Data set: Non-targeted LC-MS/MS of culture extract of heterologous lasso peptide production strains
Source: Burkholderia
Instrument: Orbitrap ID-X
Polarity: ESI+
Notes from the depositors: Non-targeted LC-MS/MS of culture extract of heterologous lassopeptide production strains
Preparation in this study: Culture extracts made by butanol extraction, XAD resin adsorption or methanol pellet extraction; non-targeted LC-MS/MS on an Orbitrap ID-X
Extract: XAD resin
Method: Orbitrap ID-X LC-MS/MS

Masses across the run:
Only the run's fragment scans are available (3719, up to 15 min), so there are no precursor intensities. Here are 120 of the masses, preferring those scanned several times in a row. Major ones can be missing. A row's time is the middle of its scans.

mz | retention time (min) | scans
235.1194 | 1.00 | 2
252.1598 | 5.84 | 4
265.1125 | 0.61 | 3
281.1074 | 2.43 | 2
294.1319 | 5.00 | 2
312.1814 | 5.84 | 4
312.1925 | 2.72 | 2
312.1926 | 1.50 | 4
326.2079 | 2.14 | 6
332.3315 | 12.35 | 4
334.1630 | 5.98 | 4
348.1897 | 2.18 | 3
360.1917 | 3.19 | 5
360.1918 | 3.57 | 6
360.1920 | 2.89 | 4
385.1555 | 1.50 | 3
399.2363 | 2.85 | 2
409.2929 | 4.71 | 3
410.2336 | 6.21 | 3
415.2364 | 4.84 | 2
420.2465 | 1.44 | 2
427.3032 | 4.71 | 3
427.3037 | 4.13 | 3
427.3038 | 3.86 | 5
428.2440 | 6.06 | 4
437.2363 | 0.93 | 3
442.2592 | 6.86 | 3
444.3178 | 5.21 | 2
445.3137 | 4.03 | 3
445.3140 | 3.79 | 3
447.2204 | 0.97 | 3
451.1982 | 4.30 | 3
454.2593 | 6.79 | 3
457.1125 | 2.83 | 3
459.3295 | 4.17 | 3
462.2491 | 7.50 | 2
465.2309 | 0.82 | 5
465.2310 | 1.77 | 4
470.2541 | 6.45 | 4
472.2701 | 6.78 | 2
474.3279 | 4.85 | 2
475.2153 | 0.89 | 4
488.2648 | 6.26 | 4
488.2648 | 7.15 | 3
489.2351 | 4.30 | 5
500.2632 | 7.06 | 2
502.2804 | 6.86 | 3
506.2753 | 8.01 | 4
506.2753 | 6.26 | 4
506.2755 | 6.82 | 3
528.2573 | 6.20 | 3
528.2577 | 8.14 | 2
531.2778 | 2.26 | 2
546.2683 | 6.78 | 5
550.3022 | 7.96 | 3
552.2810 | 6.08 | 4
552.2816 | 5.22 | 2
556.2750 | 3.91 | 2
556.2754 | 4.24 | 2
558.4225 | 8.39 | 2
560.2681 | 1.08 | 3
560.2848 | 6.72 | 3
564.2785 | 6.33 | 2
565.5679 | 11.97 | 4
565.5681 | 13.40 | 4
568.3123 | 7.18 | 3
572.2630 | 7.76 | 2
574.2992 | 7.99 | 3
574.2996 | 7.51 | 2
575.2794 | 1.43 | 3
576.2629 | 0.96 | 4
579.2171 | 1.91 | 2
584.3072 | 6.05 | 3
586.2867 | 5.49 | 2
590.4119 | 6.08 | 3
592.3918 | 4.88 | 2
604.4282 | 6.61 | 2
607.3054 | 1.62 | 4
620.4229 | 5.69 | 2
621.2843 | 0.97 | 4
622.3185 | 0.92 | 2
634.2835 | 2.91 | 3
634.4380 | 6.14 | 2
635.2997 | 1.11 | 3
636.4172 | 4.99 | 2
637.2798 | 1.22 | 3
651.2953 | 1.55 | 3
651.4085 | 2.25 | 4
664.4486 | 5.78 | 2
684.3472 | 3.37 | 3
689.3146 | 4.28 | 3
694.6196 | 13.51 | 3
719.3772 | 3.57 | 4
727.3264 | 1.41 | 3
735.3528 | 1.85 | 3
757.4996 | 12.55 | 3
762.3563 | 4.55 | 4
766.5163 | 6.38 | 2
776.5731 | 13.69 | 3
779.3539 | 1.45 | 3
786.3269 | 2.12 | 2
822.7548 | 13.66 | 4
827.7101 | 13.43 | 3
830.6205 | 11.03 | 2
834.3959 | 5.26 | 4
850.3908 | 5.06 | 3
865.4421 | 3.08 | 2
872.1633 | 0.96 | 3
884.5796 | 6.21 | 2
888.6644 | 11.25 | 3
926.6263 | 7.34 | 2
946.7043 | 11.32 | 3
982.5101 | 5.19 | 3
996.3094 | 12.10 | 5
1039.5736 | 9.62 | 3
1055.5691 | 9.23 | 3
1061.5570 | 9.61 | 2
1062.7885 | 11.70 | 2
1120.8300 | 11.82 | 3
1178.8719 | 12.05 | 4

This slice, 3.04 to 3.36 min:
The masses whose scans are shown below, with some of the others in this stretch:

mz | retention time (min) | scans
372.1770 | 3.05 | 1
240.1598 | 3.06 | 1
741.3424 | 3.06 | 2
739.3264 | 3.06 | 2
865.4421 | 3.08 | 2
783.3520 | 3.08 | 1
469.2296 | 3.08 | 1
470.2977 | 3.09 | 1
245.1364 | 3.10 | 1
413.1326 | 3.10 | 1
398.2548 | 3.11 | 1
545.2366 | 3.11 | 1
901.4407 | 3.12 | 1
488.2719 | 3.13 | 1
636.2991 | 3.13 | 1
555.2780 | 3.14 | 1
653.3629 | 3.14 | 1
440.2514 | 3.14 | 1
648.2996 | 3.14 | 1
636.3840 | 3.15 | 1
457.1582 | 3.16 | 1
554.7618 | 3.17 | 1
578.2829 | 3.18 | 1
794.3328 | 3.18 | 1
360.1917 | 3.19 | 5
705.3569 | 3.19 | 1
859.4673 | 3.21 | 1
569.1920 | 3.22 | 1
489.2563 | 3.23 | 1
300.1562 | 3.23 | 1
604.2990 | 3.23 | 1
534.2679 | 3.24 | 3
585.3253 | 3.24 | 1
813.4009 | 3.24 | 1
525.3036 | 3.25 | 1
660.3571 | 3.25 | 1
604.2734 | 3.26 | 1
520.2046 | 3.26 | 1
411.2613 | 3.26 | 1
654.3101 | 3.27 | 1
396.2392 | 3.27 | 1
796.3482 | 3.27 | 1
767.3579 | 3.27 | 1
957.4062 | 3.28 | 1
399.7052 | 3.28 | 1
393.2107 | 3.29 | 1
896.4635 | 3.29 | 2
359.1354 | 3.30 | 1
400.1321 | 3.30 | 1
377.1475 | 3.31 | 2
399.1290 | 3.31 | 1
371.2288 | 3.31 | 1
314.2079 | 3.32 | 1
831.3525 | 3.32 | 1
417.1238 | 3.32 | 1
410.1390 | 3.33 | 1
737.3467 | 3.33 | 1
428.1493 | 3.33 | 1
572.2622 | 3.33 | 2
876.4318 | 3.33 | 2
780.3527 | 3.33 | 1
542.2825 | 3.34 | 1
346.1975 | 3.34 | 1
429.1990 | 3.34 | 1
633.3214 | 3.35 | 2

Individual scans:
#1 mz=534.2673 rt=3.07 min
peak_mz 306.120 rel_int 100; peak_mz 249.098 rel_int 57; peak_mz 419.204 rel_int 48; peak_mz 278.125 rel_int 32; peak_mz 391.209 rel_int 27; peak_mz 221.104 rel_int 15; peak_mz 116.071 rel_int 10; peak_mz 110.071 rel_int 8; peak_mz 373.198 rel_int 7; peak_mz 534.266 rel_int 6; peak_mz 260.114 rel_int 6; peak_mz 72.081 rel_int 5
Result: C24H36N7O7+; most likely C24H35N7O7 as [M+H]+. No structure assigned. Estimated probability 0.98.
Possible structures for C24H35N7O7 [M+H]+ (probability): CCC(C)C(NC(=O)CNC(=O)C(Cc1cnc[nH]1)NC(=O)C1CCC(=O)N1)C(=O)N1CCCC1C(=O)O (in silico) 0.07; CC(C)CC(NC(=O)CNC(=O)C(Cc1cnc[nH]1)NC(=O)C1CCC(=O)N1)C(=O)N1CCCC1C(=O)O (in silico) 0.03; other 0.90
Peak formulas, by exact mass: 534.266 precursor; 419.204 C19H27N6O5+; 391.209 C18H27N6O4+; 306.120 C13H16N5O4+; 278.125 C12H16N5O3+; 260.114 C12H14N5O2+; 249.098 C11H13N4O3+; 221.104 C10H13N4O2+; 116.071 C5H10NO2+; 110.071 C5H8N3+; 72.081 C4H10N+

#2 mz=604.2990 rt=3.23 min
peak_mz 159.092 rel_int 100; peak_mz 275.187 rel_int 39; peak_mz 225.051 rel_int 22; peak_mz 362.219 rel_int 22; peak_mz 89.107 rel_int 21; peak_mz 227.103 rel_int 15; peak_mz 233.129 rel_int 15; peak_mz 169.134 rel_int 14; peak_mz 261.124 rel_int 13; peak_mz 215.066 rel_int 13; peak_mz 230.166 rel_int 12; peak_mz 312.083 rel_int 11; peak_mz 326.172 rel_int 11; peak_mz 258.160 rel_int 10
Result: [M+H]+ of C29H41N5O9; a weak lead is beta-casochemotide-1, CC(C)C(NC(=O)C1CCCN1C(=O)C(N)Cc1ccc(O)cc1)C(=O)NC(CCC(=O)O)C(=O)N1CCCC1C(=O)O or something close to it. Estimated probability 0.50.
Peak formulas, by exact mass: 326.172 C15H24N3O5+; 312.083 C12H14N3O7+; 275.187 C15H23N4O+; 261.124 C14H17N2O3+; 258.160 C15H20N3O+; 233.129 C13H17N2O2+; 230.166 C14H20N3+; 227.103 C10H15N2O4+; 225.051 C9H9N2O5+; 215.066 C8H11N2O5+; 169.134 C9H17N2O+; 159.092 C10H11N2+; 89.107 C4H13N2+

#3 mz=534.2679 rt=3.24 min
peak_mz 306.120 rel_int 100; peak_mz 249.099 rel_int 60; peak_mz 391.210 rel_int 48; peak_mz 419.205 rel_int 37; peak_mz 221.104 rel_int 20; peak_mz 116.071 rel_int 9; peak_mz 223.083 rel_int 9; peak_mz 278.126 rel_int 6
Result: C24H36N7O7+; most likely C24H35N7O7 as [M+H]+. No structure assigned. Estimated probability 0.99.
Possible structures for C24H35N7O7 [M+H]+ (probability): CCC(C)C(NC(=O)CNC(=O)C(Cc1cnc[nH]1)NC(=O)C1CCC(=O)N1)C(=O)N1CCCC1C(=O)O (in silico) 0.07; CC(C)CC(NC(=O)CNC(=O)C(Cc1cnc[nH]1)NC(=O)C1CCC(=O)N1)C(=O)N1CCCC1C(=O)O (in silico) 0.03; other 0.90
Peak formulas, by exact mass: 419.205 C19H27N6O5+; 306.120 C13H16N5O4+; 278.126 C12H16N5O3+; 249.099 C11H13N4O3+; 223.083 C9H11N4O3+; 221.104 C10H13N4O2+; 116.071 C5H10NO2+

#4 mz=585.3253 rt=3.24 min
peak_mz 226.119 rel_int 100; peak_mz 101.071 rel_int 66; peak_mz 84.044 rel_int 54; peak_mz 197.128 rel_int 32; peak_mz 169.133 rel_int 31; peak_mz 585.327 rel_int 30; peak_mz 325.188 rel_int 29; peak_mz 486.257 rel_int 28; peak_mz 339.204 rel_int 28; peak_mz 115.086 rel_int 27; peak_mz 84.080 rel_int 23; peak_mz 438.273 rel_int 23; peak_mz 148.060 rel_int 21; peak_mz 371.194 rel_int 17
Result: [M+H]+ of C26H44N6O9; a weak lead is CC(C)CC(NC(=O)C(CCC(N)=O)NC(=O)C1CCCN1C(=O)C(N)C(C)C)C(=O)NC(CCC(=O)O)C(=O)O or something close to it. Estimated probability 0.52. Class: Polypeptides.
Possible structures for C26H44N6O9 [M+H]+ (probability): CC(C)CC(NC(=O)C(CCC(N)=O)NC(=O)C1CCCN1C(=O)C(N)C(C)C)C(=O)NC(CCC(=O)O)C(=O)O 0.13; other 0.87
Peak formulas, by exact mass: 585.327 precursor; 486.257 C21H36N5O8+ (loss of C5H9NO); 371.194 C16H27N4O6+; 339.204 C16H27N4O4+; 325.188 C15H25N4O4+; 226.119 C10H16N3O3+; 197.128 C10H17N2O2+; 169.133 C9H17N2O+; 148.060 C5H10NO4+; 115.086 C5H11N2O+; 101.071 C4H9N2O+; 84.080 C5H10N+; 84.044 C4H6NO+

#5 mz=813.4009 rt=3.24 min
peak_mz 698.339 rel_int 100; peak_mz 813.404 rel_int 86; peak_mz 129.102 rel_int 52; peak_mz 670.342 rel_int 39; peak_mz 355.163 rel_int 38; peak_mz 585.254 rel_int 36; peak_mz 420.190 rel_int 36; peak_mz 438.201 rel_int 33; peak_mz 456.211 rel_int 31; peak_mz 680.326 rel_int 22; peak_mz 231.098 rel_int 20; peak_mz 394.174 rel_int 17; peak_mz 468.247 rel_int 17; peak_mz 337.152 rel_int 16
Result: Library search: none. Formula: undetermined. By mass alone: 129.102 C6H13N2O+.

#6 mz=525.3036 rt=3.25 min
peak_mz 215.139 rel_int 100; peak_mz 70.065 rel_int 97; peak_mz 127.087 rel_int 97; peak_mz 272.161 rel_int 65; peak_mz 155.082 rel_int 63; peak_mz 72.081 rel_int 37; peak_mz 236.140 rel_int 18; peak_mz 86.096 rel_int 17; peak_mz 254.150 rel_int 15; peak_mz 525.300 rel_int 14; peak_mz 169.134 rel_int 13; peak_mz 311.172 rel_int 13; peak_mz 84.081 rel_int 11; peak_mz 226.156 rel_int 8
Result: Tentative composition C24H41N6O7+. Estimated probability 0.72.
Peak formulas, by exact mass: 525.300 precursor; 311.172 C14H23N4O4+; 272.161 C12H22N3O4+; 254.150 C12H20N3O3+; 236.140 C12H18N3O2+; 226.156 C11H20N3O2+; 215.139 C10H19N2O3+; 169.134 C9H17N2O+; 155.082 C7H11N2O2+; 127.087 C6H11N2O+; 86.096 C5H12N+; 84.081 C5H10N+; 72.081 C4H10N+; 70.065 C4H8N+

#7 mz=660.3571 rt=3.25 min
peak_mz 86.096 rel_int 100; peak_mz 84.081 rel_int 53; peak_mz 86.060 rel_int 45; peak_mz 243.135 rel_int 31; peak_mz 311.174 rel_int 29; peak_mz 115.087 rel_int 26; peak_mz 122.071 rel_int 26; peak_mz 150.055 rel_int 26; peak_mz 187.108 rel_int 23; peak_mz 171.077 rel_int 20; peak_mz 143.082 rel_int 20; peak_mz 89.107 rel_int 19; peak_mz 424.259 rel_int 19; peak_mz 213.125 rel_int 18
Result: C28H50N7O11+; most likely C28H49N7O11 as [M+H]+. No structure assigned. A better scan would help confirm this. Estimated probability 0.70.
Peak formulas, by exact mass: 424.259 C25H34N3O3+; 187.108 C8H15N2O3+; 171.077 C7H11N2O3+; 150.055 C8H8NO2+; 143.082 C6H11N2O2+; 122.071 C6H8N3+; 115.087 C5H11N2O+; 89.107 C4H13N2+; 86.096 C5H12N+; 86.060 C4H8NO+; 84.081 C5H10N+

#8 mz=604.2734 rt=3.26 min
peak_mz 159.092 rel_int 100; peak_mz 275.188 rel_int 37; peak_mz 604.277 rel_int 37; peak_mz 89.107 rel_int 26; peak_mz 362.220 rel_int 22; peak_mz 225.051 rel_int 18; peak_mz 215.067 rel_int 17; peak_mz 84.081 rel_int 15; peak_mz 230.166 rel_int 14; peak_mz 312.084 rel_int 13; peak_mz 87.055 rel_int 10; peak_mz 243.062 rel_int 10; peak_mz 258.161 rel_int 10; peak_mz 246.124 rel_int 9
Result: Tentative composition C27H38N7O9+. Estimated probability 0.56.
Peak formulas, by exact mass: 604.277 precursor; 362.220 C18H28N5O3+; 275.188 C17H25NO2+•; 258.161 C15H20N3O+; 246.124 C13H16N3O2+; 230.166 C14H20N3+; 159.092 C10H11N2+; 89.107 C4H13N2+; 87.055 C3H7N2O+; 84.081 C5H10N+

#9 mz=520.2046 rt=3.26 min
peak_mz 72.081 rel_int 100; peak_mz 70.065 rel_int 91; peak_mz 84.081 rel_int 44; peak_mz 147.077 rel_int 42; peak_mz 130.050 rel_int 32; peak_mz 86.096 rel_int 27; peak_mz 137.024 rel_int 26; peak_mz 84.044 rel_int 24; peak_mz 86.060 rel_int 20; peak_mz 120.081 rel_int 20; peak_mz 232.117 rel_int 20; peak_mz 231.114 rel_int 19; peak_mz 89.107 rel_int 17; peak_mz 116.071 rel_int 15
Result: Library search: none. Formula candidates: C23H30N5O9+, score 0.10. By mass alone: 147.077 C5H11N2O3+, 130.050 C5H8NO3+, 120.081 C8H10N+, 116.071 C5H10NO2+, 89.107 C4H13N2+, 86.096 C5H12N+, 86.060 C4H8NO+, 84.081 C5H10N+, 84.044 C4H6NO+, 72.081 C4H10N+, 70.065 C4H8N+.

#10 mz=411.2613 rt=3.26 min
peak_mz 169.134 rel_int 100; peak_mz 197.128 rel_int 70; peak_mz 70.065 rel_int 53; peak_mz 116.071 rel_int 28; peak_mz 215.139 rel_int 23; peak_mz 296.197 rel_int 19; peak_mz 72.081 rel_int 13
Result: C20H35N4O5+; most likely C20H34N4O5 as [M+H]+. No structure assigned. Estimated probability 1.00.
Possible structures for C20H34N4O5 [M+H]+ (probability): CC(C)C(N)C(=O)N1CCCC1C(=O)NC(C(=O)N1CCCC1C(=O)O)C(C)C (in silico) 0.21; Pro-Val-Val-Pro, CC(C)C(NC(=O)C1CCCN1)C(=O)NC(C(=O)N1CCCC1C(=O)O)C(C)C 0.04; other 0.75
Peak formulas, by exact mass: 296.197 C15H26N3O3+; 215.139 C10H19N2O3+; 197.128 C10H17N2O2+; 169.134 C9H17N2O+; 116.071 C5H10NO2+; 72.081 C4H10N+; 70.065 C4H8N+

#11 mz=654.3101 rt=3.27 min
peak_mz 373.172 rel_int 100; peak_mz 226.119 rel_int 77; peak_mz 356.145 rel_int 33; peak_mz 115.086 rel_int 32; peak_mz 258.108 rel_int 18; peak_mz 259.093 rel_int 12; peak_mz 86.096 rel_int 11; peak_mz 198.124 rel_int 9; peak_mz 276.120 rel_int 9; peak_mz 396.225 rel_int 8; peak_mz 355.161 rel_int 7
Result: C28H44N7O11+; most likely C28H43N7O11 as [M+H]+. No structure assigned. Estimated probability 0.84. Class: Polypeptides.
Peak formulas, by exact mass: 396.225 C18H30N5O5+; 259.093 C10H15N2O6+; 258.108 C10H16N3O5+; 226.119 C10H16N3O3+; 198.124 C9H16N3O2+; 115.086 C5H11N2O+; 86.096 C5H12N+

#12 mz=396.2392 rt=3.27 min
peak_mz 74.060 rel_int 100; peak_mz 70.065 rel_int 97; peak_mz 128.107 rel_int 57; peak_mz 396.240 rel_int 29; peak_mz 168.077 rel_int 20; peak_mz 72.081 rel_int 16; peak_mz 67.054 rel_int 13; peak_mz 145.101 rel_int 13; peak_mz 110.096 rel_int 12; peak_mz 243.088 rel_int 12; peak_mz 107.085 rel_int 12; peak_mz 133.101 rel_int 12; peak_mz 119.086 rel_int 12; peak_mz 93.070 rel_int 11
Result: The ion is best explained as C21H34NO6+.
Peak formulas, by exact mass: 396.240 precursor; 145.101 C11H13+; 128.107 C7H14NO+; 119.086 C9H11+; 110.096 C7H12N+; 107.085 C8H11+; 93.070 C7H9+; 74.060 C3H8NO+; 72.081 C4H10N+; 70.065 C4H8N+; 67.054 C5H7+

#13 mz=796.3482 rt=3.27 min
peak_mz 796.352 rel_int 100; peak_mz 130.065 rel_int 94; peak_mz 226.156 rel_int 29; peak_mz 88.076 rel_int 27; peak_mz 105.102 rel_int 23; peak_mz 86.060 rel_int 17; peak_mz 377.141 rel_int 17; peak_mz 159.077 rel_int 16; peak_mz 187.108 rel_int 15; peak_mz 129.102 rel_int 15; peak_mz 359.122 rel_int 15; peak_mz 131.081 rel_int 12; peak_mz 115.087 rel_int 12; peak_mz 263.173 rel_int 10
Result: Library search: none. Formula: undetermined. By mass alone: 159.077 C6H11N2O3+, 131.081 C5H11N2O2+, 130.065 C9H8N+, 129.102 C6H13N2O+, 115.087 C5H11N2O+, 105.102 C4H13N2O+, 88.076 C4H10NO+, 86.060 C4H8NO+.

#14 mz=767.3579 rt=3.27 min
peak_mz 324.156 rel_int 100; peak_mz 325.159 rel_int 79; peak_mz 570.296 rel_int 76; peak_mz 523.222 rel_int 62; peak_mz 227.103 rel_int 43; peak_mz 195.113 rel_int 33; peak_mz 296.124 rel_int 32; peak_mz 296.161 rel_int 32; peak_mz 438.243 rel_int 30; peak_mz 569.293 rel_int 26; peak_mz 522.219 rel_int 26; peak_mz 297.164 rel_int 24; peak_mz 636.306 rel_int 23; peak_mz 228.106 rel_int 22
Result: C33H51N8O13+; most likely C33H50N8O13 as [M+H]+. No structure assigned. A better scan would help confirm this. Estimated probability 0.86.
Peak formulas, by exact mass: 636.306 C24H44N8O12+•; 227.103 C10H15N2O4+; 195.113 C10H15N2O2+

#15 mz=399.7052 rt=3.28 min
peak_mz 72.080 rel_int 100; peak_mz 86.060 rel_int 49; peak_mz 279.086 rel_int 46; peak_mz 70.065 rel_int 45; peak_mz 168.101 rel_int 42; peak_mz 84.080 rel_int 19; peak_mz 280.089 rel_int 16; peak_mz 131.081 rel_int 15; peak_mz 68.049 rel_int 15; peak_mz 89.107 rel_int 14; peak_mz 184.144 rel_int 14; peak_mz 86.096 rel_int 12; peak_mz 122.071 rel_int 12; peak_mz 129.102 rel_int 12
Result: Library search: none. Formula: undetermined. By mass alone: 131.081 C5H11N2O2+, 122.071 C6H8N3+, 89.107 C4H13N2+, 86.096 C5H12N+, 86.060 C4H8NO+, 84.080 C5H10N+, 72.080 C4H10N+, 70.065 C4H8N+, 68.049 C4H6N+.

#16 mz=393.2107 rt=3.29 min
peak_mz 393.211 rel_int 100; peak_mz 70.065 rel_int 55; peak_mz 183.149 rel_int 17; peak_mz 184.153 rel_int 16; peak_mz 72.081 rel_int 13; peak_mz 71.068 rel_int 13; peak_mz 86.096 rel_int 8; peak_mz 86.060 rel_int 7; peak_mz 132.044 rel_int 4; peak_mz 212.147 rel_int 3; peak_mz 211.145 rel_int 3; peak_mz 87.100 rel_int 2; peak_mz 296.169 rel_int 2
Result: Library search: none. Formula: undetermined. By mass alone: 86.096 C5H12N+, 86.060 C4H8NO+, 72.081 C4H10N+, 70.065 C4H8N+.

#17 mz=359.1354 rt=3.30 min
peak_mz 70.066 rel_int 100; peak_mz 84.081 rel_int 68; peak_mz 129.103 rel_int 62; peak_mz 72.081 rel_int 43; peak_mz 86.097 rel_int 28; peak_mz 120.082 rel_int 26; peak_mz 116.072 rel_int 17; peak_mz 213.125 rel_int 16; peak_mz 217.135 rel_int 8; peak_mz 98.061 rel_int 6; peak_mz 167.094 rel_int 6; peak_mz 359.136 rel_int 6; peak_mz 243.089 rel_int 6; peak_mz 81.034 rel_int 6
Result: [M+H-H2O]+ of C17H20N4O6; best candidate, uncertain: Riboflavin, Cc1cc2nc3c(=O)[nH]c(=O)nc-3n(CC(O)C(O)C(O)CO)c2cc1C. This ion alone may not settle the call. Estimated probability 0.55.
Peak formulas, by exact mass: 359.136 precursor; 213.125 C13H15N3+•; 129.103 C6H13N2O+; 116.072 C5H10NO2+; 98.061 C5H8NO+; 86.097 C5H12N+; 84.081 C5H10N+; 81.034 C5H5O+; 72.081 C4H10N+; 70.066 C4H8N+

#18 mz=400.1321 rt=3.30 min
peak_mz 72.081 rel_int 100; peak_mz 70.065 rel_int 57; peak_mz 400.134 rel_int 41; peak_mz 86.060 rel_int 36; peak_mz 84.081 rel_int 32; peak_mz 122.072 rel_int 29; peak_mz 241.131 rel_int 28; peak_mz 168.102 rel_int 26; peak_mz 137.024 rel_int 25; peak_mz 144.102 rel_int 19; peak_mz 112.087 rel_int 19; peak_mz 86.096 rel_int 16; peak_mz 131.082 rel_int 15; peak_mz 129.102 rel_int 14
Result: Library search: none. Formula: undetermined. By mass alone: 168.102 C9H14NO2+, 144.102 C7H14NO2+, 131.082 C5H11N2O2+, 129.102 C6H13N2O+, 122.072 C6H8N3+, 112.087 C5H10N3+, 86.096 C5H12N+, 86.060 C4H8NO+, 84.081 C5H10N+, 72.081 C4H10N+, 70.065 C4H8N+.

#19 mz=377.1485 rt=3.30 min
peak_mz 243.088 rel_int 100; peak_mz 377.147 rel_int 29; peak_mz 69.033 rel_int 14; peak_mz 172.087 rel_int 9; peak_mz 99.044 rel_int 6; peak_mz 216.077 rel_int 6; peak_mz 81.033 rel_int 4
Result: Ion formula C17H21N4O6+; adduct and structure open. Estimated probability 1.00. Class: Pteridines and derivatives.
Peak formulas, by exact mass: 377.147 precursor; 243.088 C12H11N4O2+; 216.077 C11H10N3O2+; 172.087 C10H10N3+; 99.044 C5H7O2+; 81.033 C5H5O+; 69.033 C4H5O+

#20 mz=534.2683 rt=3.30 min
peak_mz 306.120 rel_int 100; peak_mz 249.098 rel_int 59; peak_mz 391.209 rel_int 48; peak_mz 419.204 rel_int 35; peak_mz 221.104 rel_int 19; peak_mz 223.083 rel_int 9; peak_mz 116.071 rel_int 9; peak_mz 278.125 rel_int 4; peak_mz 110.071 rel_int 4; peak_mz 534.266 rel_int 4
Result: C24H36N7O7+; most likely C24H35N7O7 as [M+H]+. No structure assigned. Estimated probability 0.99.
Possible structures for C24H35N7O7 [M+H]+ (probability): CCC(C)C(NC(=O)CNC(=O)C(Cc1cnc[nH]1)NC(=O)C1CCC(=O)N1)C(=O)N1CCCC1C(=O)O (in silico) 0.07; CC(C)CC(NC(=O)CNC(=O)C(Cc1cnc[nH]1)NC(=O)C1CCC(=O)N1)C(=O)N1CCCC1C(=O)O (in silico) 0.03; other 0.90
Peak formulas, by exact mass: 534.266 precursor; 419.204 C19H27N6O5+; 391.209 C18H27N6O4+; 306.120 C13H16N5O4+; 278.125 C12H16N5O3+; 249.098 C11H13N4O3+; 223.083 C9H11N4O3+; 221.104 C10H13N4O2+; 116.071 C5H10NO2+; 110.071 C5H8N3+

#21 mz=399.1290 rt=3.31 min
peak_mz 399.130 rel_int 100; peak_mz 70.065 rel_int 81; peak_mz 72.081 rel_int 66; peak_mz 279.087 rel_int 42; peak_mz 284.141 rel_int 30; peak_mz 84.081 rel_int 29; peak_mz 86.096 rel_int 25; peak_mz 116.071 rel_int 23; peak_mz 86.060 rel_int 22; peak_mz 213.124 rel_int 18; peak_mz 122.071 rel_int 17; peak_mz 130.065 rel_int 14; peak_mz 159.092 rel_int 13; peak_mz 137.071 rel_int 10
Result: Comes out with scan 17, and the two masses fit one molecule, C17H20N4O6, as [M+H-H2O]+ there and [M+Na]+ here. [M+Na]+ of C17H20N4O6, probably Riboflavin, Cc1cc2nc3c(=O)[nH]c(=O)nc-3n(CC(O)C(O)C(O)CO)c2cc1C. This ion alone may not settle the call. Estimated probability 0.89.
Peak formulas, by exact mass: 399.130 precursor; 159.092 C10H11N2+; 137.071 C7H9N2O+; 130.065 C9H8N+; 122.071 C6H8N3+; 116.071 C5H10NO2+; 86.096 C5H12N+; 86.060 C4H8NO+; 84.081 C5H10N+; 72.081 C4H10N+; 70.065 C4H8N+

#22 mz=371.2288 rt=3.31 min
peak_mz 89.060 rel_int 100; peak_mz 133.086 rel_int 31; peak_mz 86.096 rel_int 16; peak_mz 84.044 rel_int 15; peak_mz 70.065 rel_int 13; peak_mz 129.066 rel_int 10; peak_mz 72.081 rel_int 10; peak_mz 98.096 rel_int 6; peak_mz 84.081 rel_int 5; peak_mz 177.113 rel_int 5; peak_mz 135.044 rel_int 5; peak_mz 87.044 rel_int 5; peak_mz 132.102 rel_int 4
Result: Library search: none. Formula: undetermined. By mass alone: 129.066 C5H9N2O2+, 98.096 C6H12N+, 89.060 C4H9O2+, 86.096 C5H12N+, 84.081 C5H10N+, 84.044 C4H6NO+, 72.081 C4H10N+, 70.065 C4H8N+.

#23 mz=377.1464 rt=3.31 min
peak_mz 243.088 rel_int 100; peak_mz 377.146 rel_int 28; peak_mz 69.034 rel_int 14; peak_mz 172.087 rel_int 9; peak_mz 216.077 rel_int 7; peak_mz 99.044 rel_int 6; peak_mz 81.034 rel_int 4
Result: Elutes with scan 21, and the two masses fit one molecule, C17H20N4O6, as [M+Na]+ there and [M+H]+ here. Level 2: Riboflavin | C17H20N4O6 | [M+H]+ | Cc1cc2nc3c(O)nc(=O)nc-3n(CC(O)C(O)C(O)CO)c2cc1C.
Peak formulas, by exact mass: 377.146 precursor; 243.088 C12H11N4O2+ (*n1c2nc(=O)nc(O)c-2nc2cc(C)c(C)cc21); 216.077 C11H10N3O2+; 172.087 C10H10N3+; 99.044 C5H7O2+; 81.034 C5H5O+; 69.034 C4H5O+

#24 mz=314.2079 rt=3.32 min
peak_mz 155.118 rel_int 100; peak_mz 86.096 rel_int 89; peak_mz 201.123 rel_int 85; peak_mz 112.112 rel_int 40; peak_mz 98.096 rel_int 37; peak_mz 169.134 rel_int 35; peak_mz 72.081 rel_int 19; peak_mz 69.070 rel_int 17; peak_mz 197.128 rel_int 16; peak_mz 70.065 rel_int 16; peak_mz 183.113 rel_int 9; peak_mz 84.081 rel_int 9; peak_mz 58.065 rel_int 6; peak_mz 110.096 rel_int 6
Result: C15H28N3O4+; most likely C15H27N3O4 as [M+H]+. No structure assigned. Estimated probability 0.76.
Peak formulas, by exact mass: 201.123 C9H17N2O3+; 197.128 C10H17N2O2+; 183.113 C9H15N2O2+; 169.134 C9H17N2O+; 155.118 C8H15N2O+; 112.112 C7H14N+; 110.096 C7H12N+; 98.096 C6H12N+; 86.096 C5H12N+; 84.081 C5H10N+; 72.081 C4H10N+; 70.065 C4H8N+; 69.070 C5H9+; 58.065 C3H8N+

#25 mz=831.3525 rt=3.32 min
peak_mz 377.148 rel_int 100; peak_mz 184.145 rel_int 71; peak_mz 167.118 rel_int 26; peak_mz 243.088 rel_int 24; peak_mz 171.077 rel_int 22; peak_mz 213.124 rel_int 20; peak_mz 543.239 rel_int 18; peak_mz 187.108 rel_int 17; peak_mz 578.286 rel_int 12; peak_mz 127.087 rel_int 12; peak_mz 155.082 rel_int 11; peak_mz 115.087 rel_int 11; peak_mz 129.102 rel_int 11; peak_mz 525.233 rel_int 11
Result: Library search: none. Formula: undetermined. By mass alone: 167.118 C9H15N2O+, 155.082 C7H11N2O2+, 129.102 C6H13N2O+, 127.087 C6H11N2O+, 115.087 C5H11N2O+.

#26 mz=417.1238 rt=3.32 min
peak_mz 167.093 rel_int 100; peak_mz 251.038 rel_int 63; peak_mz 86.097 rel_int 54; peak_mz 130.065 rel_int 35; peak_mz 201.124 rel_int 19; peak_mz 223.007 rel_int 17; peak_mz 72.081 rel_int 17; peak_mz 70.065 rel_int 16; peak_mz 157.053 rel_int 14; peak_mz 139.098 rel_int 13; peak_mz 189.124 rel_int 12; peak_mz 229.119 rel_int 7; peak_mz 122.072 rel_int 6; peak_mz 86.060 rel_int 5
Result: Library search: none. Formula candidates: C19H21N4O5S+, score 0.65. If right, neutral C19H20N4O5S, [M+H]+. If C19H21N4O5S+: assigned product ions: 167.093 C7H11N4O+, 139.098 C6H11N4+, 130.065 C9H8N+, 122.072 C6H8N3+, 86.097 C5H12N+, 86.060 C4H8NO+, 72.081 C4H10N+, 70.065 C4H8N+.

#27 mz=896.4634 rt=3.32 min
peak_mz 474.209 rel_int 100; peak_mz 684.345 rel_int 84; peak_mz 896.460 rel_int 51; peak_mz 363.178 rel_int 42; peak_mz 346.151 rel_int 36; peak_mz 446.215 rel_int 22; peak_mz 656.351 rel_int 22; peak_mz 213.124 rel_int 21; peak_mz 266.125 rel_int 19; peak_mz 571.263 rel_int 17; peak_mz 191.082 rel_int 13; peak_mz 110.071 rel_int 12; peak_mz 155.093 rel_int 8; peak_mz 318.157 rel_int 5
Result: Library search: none. Formula: undetermined. By mass alone: 155.093 C6H11N4O+, 110.071 C5H8N3+.

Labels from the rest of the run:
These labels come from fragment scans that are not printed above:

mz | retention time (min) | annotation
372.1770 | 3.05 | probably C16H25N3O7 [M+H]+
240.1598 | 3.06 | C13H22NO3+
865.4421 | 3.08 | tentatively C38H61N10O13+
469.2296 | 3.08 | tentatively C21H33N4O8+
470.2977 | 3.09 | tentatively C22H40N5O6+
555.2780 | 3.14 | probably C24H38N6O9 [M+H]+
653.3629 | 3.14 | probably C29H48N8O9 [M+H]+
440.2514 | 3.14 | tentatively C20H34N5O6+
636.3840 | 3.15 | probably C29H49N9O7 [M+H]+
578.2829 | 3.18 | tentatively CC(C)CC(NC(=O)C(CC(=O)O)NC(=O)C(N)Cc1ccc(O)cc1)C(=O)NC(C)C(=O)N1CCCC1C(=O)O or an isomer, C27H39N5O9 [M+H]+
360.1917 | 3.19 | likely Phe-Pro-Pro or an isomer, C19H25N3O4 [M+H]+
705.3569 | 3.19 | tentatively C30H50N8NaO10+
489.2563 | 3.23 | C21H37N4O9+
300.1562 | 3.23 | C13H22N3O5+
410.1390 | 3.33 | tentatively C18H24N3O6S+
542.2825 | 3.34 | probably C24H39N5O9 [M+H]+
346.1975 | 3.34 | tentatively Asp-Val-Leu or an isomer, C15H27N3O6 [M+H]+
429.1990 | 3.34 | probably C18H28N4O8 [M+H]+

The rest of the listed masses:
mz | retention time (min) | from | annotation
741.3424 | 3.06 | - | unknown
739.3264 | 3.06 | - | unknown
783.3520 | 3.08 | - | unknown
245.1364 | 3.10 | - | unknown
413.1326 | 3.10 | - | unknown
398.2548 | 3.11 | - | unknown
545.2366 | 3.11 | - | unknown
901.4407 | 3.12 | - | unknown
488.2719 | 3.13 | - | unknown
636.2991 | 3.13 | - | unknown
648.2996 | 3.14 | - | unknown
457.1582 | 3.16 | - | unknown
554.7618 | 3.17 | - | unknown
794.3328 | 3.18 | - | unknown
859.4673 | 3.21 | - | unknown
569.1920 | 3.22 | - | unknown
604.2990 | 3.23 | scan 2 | tentatively beta-casochemotide-1 or an isomer, C29H41N5O9 [M+H]+
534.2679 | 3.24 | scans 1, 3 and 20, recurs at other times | probably C24H35N7O7 [M+H]+ (perhaps background, or a peak's tail)
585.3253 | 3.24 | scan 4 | tentatively CC(C)CC(NC(=O)C(CCC(N)=O)NC(=O)C1CCCN1C(=O)C(N)C(C)C)C(=O)NC(CCC(=O)O)C(=O)O or an isomer, C26H44N6O9 [M+H]+
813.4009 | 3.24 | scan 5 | unknown
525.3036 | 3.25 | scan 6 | tentatively C24H41N6O7+
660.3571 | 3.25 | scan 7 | probably C28H49N7O11 [M+H]+
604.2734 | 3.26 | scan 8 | tentatively C27H38N7O9+
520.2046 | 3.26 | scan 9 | unknown
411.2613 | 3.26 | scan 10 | probably C20H34N4O5 [M+H]+
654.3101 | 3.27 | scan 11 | probably C28H43N7O11 [M+H]+
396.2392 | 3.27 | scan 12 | C21H34NO6+
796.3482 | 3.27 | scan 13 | unknown
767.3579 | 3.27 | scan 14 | probably C33H50N8O13 [M+H]+
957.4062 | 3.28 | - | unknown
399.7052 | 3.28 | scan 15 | unknown
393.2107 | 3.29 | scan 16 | unknown
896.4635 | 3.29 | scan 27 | unknown
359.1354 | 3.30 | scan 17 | tentatively Riboflavin, C17H20N4O6 [M+H-H2O]+
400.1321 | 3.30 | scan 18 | unknown
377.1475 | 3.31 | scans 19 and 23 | putatively Riboflavin, C17H20N4O6 [M+H]+
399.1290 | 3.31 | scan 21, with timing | probably [M+Na]+ of the molecule that gives 377.1475 (putatively Riboflavin)
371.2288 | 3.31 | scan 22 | unknown
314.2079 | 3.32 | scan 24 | probably C15H27N3O4 [M+H]+
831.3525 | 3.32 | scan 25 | unknown
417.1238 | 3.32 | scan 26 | unknown
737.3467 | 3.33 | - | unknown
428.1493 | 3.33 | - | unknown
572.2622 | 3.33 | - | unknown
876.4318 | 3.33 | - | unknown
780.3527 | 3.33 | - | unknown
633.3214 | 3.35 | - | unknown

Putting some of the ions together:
- At 3.31 min, 2 masses probably come from one molecule, putatively Riboflavin (C17H20N4O6): 377.1475 [M+H]+ and 399.1290 [M+Na]+.